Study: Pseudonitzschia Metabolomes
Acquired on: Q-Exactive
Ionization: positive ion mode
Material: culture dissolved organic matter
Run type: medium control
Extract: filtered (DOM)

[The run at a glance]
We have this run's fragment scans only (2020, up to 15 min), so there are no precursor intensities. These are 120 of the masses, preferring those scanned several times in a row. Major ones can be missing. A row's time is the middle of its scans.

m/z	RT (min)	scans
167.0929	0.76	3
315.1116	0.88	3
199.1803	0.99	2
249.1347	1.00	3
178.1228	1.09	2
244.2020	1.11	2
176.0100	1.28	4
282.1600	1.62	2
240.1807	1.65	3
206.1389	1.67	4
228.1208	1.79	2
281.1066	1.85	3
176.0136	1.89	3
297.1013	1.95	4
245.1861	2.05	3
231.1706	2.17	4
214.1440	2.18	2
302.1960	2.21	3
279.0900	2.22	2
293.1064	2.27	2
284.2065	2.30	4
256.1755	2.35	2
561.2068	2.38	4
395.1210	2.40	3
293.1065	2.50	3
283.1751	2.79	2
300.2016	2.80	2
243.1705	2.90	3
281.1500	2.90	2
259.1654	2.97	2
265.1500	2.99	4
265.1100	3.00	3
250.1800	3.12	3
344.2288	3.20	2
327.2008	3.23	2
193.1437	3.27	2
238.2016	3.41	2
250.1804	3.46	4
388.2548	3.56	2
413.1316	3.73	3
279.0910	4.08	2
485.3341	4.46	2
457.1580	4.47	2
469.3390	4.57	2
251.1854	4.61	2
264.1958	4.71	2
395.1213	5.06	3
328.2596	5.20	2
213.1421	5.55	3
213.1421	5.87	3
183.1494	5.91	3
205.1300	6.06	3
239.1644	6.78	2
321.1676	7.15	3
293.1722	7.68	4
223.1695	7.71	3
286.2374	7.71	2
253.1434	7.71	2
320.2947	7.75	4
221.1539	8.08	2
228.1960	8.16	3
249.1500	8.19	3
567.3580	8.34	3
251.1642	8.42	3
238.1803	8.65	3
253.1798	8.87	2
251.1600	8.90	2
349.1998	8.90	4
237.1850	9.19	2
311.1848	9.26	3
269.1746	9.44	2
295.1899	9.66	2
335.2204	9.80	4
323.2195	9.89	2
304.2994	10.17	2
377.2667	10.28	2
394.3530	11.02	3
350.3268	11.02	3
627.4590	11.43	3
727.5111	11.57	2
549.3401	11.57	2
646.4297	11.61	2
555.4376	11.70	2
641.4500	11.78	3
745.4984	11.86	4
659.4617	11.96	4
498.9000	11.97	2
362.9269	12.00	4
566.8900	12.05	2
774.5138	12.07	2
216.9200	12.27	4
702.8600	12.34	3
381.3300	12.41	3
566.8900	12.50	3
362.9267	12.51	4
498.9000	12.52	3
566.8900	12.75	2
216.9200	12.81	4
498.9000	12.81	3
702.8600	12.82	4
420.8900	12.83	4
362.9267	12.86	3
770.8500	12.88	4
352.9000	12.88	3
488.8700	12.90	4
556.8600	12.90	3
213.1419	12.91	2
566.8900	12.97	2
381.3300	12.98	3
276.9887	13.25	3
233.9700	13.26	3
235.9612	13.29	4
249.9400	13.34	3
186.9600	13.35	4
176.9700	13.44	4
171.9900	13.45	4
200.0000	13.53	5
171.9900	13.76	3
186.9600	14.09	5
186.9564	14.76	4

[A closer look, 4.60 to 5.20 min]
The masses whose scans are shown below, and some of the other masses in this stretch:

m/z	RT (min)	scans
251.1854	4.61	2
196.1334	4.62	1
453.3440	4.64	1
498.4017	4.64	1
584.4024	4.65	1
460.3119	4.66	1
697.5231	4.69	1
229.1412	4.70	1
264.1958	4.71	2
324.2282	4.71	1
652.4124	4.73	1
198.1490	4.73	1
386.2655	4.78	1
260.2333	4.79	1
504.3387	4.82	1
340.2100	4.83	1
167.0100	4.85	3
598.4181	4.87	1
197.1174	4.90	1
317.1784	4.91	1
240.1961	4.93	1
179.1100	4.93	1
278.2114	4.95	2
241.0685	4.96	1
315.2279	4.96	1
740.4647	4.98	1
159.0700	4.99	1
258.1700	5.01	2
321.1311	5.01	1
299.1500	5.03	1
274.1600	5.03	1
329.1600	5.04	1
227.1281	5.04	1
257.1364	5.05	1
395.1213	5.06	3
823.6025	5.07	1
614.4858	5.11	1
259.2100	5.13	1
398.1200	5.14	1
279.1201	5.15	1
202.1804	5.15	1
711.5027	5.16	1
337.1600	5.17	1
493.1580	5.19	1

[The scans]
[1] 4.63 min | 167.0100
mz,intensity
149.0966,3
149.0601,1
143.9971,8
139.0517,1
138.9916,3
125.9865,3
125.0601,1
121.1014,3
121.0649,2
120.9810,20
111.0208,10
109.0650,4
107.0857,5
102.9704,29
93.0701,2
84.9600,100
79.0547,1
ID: Probably not a sample metabolite as such: calcium adduct ion, CaC3H8N2O2Na+.

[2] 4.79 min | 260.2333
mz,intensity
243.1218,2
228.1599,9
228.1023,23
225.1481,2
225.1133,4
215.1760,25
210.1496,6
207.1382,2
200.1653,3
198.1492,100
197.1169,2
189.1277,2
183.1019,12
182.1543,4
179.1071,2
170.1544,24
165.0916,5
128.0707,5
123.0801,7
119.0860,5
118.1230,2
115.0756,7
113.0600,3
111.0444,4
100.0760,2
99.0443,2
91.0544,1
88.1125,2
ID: Precursor loses C2H7N to 215.1760. Low-mass fragments fit 170.1544 C10H20NO+, 115.0756 C6H11O2+.

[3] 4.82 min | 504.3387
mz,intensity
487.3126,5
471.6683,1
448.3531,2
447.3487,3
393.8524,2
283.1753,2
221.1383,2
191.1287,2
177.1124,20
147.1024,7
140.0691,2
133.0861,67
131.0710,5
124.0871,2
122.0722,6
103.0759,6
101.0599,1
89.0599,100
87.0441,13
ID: [M+NH4]+ of C22H46O11; a weak lead is OCCOCCOCCOCCOCCCCOCCOCCOCCOCCOCCO or something close to it.
Peak assignments: 487.3126 C22H47O11+ (loss of NH3); 177.1124 C8H17O4+; 147.1024 C7H15O3+; 133.0861 C6H13O3+; 131.0710 C6H11O3+; 103.0759 C5H11O2+; 89.0599 C4H9O2+; 87.0441 C4H7O2+

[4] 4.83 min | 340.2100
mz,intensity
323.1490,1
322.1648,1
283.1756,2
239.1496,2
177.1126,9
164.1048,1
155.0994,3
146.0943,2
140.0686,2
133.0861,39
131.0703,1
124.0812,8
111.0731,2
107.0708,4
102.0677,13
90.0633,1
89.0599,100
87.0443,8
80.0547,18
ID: Candidate ion formulas, none certain: C16H31NNaO5+, score 0.08. Low-mass fragments fit 133.0861 C6H13O3+, 89.0599 C4H9O2+, 87.0443 C4H7O2+.

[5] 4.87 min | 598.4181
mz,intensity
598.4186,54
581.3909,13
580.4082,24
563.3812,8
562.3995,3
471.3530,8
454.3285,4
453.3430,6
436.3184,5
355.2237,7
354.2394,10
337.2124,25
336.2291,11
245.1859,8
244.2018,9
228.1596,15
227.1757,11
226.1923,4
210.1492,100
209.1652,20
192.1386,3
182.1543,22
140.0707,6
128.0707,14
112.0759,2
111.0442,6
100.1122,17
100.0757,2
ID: C30H56N5O7+; most likely C30H55N5O7 as [M+H]+. No structure assigned.
Peak assignments: 598.4186 C30H56N5O7+ (precursor); 581.3909 C30H53N4O7+ (loss of NH3); 580.4082 C30H54N5O6+ (loss of H2O); 563.3812 C30H51N4O6+ (loss of H2O + NH3); 453.3430 C24H45N4O4+; 436.3184 C24H42N3O4+; 355.2237 C18H31N2O5+; 354.2394 C18H32N3O4+; 337.2124 C18H29N2O4+; 336.2291 C18H30N3O3+; 245.1859 C12H25N2O3+; 244.2018 C12H26N3O2+; 228.1596 C12H22NO3+; 227.1757 C12H23N2O2+; 210.1492 C12H20NO2+; 209.1652 C12H21N2O+; 182.1543 C11H20NO+; 140.0707 C7H10NO2+; 128.0707 C6H10NO2+; 111.0442 C6H7O2+; 100.1122 C6H14N+

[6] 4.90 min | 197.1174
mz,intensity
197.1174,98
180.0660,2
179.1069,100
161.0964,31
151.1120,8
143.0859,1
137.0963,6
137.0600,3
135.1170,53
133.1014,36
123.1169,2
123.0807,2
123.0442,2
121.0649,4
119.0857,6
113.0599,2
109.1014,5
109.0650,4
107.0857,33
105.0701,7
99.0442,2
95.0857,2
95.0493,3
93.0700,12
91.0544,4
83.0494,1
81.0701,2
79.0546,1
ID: C11H16O3, seen as [M+H]+. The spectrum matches Loliolide, C1=C2C(C)(C)CC(O)CC2(C)OC1=O (MSI level 2).
Peak assignments: 197.1174 C11H17O3+ (precursor); 179.1069 C11H15O2+ (loss of H2O); 161.0964 C11H13O+ (loss of 2 H2O); 151.1120 C10H15O+ (loss of CH2O2); 143.0859 C11H11+ (loss of 3 H2O); 137.0963 C9H13O+ (loss of C2H4O2); 137.0600 C8H9O2+ (loss of C3H8O); 135.1170 C10H15+ (loss of CH2O3); 133.1014 C10H13+ (loss of CH2O2 + H2O); 123.1169 C9H15+ (loss of C2H2O3); 123.0807 C8H11O+ (loss of C3H6O2); 123.0442 C7H7O2+ (loss of C4H10O); 121.0649 C8H9O+ (loss of C3H8O2); 119.0857 C9H11+ (loss of C2H6O3); 113.0599 C6H9O2+ (loss of C5H8O); 109.1014 C8H13+ (loss of C3H4O3); 109.0650 C7H9O+ (loss of C4H8O2); 107.0857 C8H11+ (loss of C3H6O3); 105.0701 C8H9+ (loss of C3H8O3); 99.0442 C5H7O2+ (loss of C6H10O); 95.0857 C7H11+; 95.0493 C6H7O+; 93.0700 C7H9+; 91.0544 C7H7+; 83.0494 C5H7O+; 81.0701 C6H9+; 79.0546 C6H7+

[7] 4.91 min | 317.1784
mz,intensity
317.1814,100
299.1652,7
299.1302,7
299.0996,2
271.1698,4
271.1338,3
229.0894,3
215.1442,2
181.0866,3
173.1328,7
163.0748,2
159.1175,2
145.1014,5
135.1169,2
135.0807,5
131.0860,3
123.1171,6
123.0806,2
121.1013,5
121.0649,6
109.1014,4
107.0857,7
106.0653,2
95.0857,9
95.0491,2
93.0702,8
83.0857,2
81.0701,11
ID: Candidate ion formulas, none certain: C16H29O4S+, score 0.40; C19H26ClN2+, score 0.17. Low-mass fragments fit 173.1328 C13H17+, 159.1175 C12H15+, 145.1014 C11H13+, 135.1169 C10H15+, 131.0860 C10H11+, 123.1171 C9H15+, 123.0806 C8H11O+, 121.1013 C9H13+, 109.1014 C8H13+, 107.0857 C8H11+, 106.0653 C7H8N+, 95.0857 C7H11+, 95.0491 C6H7O+, 93.0702 C7H9+, 83.0857 C6H11+, 81.0701 C6H9+.

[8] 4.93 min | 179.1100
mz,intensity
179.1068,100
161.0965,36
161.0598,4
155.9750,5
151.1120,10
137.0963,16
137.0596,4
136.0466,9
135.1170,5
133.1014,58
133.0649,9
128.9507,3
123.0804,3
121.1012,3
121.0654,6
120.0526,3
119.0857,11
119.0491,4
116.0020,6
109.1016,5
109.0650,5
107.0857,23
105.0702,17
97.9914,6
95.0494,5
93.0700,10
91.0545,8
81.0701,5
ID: Not annotated.

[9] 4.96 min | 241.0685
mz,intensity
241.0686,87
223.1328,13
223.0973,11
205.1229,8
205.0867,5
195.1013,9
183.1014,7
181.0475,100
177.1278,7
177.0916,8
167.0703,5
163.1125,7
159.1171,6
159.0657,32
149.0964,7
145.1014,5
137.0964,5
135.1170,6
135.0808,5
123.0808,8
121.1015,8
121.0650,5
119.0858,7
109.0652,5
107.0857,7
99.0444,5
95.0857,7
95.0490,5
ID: C9H14NaO6+; most likely C9H14O6 as [M+Na]+. No structure assigned.
Peak assignments: 241.0686 C9H14NaO6+ (precursor); 181.0475 C7H10NaO4+ (loss of C2H4O2); 167.0703 C9H11O3+; 159.0657 C7H11O4+ (loss of C2H3NaO2); 123.0808 C8H11O+; 121.0650 C8H9O+; 109.0652 C7H9O+; 99.0444 C5H7O2+; 95.0857 C7H11+; 95.0490 C6H7O+
Candidates for C9H14O6 [M+Na]+, with the chance of each: triacetin, CC(=O)OCC(COC(C)=O)OC(C)=O: 0.34; Trimethyl 1,2,3-propanetricarboxylate, COC(=O)CC(CC(=O)OC)C(=O)OC: 0.04; something else: 0.62

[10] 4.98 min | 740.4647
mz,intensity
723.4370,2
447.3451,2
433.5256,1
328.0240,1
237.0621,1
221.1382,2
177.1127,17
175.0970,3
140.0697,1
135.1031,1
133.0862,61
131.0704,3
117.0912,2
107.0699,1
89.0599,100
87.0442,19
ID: Likely HO-PEG16-OH, OCCOCCOCCOCCOCCOCCOCCOCCOCCOCCOCCOCCOCCOCCOCCOCCO (C32H66O17, [M+NH4]+). Likely class: Organooxygen compounds.
Peak assignments: 177.1127 C8H17O4+ (piece *CCOCCOCCOCCO); 133.0862 C6H13O3+ (piece *CCOCCOCCO); 89.0599 C4H9O2+ (piece *CCOCCO); 87.0442 C4H7O2+
Candidates for C32H66O17 [M+NH4]+, with the chance of each: HO-PEG16-OH, OCCOCCOCCOCCOCCOCCOCCOCCOCCOCCOCCOCCOCCOCCOCCOCCO: 0.84; something else: 0.16

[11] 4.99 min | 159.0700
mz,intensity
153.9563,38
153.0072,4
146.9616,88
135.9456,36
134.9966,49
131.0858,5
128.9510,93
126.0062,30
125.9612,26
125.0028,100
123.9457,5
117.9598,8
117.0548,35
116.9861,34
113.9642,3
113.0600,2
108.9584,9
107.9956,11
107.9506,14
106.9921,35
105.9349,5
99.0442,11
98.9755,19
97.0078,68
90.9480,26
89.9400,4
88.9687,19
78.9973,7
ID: Not annotated.

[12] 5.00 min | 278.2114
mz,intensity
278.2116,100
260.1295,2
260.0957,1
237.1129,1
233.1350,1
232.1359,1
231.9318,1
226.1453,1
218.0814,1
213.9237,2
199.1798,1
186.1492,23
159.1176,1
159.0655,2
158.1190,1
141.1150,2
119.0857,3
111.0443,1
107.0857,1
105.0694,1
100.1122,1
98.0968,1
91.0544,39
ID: C17H28NO2+; most likely C17H28NO2 as [M]+. No structure assigned.
Peak assignments: 278.2116 C17H28NO2+ (precursor); 186.1492 C10H20NO2+ (loss of C7H8); 119.0857 C9H11+; 91.0544 C7H7+
Candidates, with the chance of each: C[N+](C)(CCCCCCCC(=O)O)Cc1ccccc1 as [M]+ (in silico): 0.18; 10-(benzylamino)decanoic acid, O=C(O)CCCCCCCCCNCc1ccccc1 as [M+H]+: 0.04; something else: 0.78

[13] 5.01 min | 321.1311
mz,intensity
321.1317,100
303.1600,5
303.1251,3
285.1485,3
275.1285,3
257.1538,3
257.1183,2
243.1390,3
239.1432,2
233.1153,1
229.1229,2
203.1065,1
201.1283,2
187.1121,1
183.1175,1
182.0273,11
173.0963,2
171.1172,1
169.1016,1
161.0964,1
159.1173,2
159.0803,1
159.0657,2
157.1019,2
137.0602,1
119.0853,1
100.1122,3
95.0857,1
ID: Best ion formula, uncertain: C15H22NaO6+.

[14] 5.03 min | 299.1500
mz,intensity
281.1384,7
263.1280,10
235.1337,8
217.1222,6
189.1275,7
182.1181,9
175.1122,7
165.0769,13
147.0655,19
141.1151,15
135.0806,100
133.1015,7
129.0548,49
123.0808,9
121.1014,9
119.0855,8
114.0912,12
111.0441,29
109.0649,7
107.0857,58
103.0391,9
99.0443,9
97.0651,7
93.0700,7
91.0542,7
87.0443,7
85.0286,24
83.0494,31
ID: C15H23O6+; most likely C15H22O6 as [M+H]+. No structure assigned.
Peak assignments: 281.1384 C15H21O5+ (loss of H2O); 263.1280 C15H19O4+ (loss of 2 H2O); 235.1337 C14H19O3+ (loss of CH2O2 + H2O); 217.1222 C14H17O2+; 189.1275 C13H17O+; 175.1122 C12H15O+; 165.0769 C6H13O5+; 147.0655 C6H11O4+; 135.0806 C9H11O+; 133.1015 C10H13+; 129.0548 C6H9O3+; 123.0808 C8H11O+; 121.1014 C9H13+; 119.0855 C9H11+; 111.0441 C6H7O2+; 109.0649 C7H9O+; 107.0857 C8H11+; 103.0391 C4H7O3+; 99.0443 C5H7O2+; 97.0651 C6H9O+; 93.0700 C7H9+; 91.0542 C7H7+; 87.0443 C4H7O2+; 85.0286 C4H5O2+; 83.0494 C5H7O+

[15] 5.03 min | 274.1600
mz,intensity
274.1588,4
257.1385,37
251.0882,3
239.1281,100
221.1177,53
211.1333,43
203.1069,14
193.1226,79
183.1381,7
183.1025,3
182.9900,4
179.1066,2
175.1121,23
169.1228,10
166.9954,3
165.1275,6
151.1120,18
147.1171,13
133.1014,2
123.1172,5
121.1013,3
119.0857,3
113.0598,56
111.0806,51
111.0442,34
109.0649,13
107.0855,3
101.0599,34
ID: Low-mass fragments fit 169.1228 C10H17O2+, 165.1275 C11H17O+, 151.1120 C10H15O+, 113.0598 C6H9O2+, 111.0806 C7H11O+, 111.0442 C6H7O2+, 109.0649 C7H9O+, 101.0599 C5H9O2+.

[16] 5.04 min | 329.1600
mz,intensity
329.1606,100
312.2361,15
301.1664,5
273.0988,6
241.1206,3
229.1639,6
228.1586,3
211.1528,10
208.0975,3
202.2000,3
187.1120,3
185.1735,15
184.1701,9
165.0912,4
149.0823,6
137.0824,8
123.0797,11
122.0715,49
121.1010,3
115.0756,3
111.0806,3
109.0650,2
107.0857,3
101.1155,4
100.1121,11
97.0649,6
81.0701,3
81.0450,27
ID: Precursor loses CO to 301.1664. Low-mass fragments fit 149.0823 C7H9N4+, 137.0824 C6H9N4+, 122.0715 C6H8N3+, 121.1010 C9H13+, 115.0756 C6H11O2+, 111.0806 C7H11O+, 107.0857 C8H11+, 100.1121 C6H14N+, 97.0649 C6H9O+, 81.0701 C6H9+, 81.0450 C4H5N2+.

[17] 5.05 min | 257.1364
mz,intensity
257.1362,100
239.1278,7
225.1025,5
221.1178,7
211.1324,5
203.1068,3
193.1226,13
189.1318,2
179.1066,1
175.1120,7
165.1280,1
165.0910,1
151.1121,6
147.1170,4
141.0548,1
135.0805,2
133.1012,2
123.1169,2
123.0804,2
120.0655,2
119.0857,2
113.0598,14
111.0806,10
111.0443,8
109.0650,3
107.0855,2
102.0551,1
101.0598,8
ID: Low-mass fragments fit 147.1170 C11H15+, 133.1012 C10H13+, 123.0804 C8H11O+, 120.0655 C4H10NO3+, 119.0857 C9H11+, 107.0855 C8H11+, 101.0598 C5H9O2+.

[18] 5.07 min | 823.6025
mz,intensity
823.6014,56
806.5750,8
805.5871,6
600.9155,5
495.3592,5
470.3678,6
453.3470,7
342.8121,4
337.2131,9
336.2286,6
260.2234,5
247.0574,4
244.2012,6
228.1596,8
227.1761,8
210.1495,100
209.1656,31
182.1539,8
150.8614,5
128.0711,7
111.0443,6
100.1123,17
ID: Low-mass fragments fit 128.0711 C6H10NO2+, 111.0443 C6H7O2+, 100.1123 C6H14N+.

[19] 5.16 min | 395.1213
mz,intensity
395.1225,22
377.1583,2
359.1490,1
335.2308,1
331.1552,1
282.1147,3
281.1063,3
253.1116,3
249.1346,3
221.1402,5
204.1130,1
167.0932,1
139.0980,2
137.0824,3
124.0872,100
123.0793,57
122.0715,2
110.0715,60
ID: Candidate ion formulas, none certain: C17H23N4O3S2+, score 0.29. Low-mass fragments fit 124.0872 C6H10N3+, 110.0715 C5H8N3+.

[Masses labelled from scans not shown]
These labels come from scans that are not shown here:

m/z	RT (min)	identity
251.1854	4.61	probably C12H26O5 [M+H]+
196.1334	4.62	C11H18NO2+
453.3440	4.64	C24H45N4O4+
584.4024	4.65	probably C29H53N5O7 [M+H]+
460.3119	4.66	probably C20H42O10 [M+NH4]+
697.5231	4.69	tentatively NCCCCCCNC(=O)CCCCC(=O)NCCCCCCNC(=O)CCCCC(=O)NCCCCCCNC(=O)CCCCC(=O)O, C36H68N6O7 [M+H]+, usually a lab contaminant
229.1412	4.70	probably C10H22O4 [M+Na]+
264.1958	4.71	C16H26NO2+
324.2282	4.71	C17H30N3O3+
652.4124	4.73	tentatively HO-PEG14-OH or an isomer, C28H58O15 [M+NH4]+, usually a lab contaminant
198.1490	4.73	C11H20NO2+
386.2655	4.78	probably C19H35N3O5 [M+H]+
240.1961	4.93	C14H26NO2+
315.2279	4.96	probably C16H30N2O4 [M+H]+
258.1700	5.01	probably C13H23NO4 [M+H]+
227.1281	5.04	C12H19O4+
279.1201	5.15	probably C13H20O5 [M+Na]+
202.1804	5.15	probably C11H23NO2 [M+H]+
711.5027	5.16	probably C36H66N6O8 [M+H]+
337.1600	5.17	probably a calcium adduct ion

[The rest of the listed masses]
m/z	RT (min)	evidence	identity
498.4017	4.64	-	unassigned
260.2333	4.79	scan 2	unassigned
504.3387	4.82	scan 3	tentatively OCCOCCOCCOCCOCCCCOCCOCCOCCOCCOCCO or an isomer, C22H46O11 [M+NH4]+, usually a lab contaminant
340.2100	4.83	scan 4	unassigned
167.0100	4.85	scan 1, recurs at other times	probably a calcium adduct ion (perhaps background, or a peak's tail)
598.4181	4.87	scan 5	probably C30H55N5O7 [M+H]+
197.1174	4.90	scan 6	putatively Loliolide, C11H16O3 [M+H]+
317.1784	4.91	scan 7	unassigned
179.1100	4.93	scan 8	unassigned
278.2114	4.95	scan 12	probably C17H28NO2 [M]+
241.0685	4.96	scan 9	probably C9H14O6 [M+Na]+
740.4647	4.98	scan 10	likely HO-PEG16-OH, C32H66O17 [M+NH4]+, usually a lab contaminant
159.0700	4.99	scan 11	unassigned
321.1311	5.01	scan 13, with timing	probably [M+Na]+ of the molecule that gives 299.1500 (C15H22O6)
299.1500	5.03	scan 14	probably C15H22O6 [M+H]+
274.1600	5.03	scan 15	unassigned
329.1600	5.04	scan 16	unassigned
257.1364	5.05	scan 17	unassigned
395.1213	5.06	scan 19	unassigned
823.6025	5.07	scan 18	unassigned
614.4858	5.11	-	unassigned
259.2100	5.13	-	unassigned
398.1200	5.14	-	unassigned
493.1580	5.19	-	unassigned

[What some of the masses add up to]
- At 5.03 min, 2 masses probably come from one molecule, C15H22O6: 299.1500 [M+H]+ and 321.1311 [M+Na]+.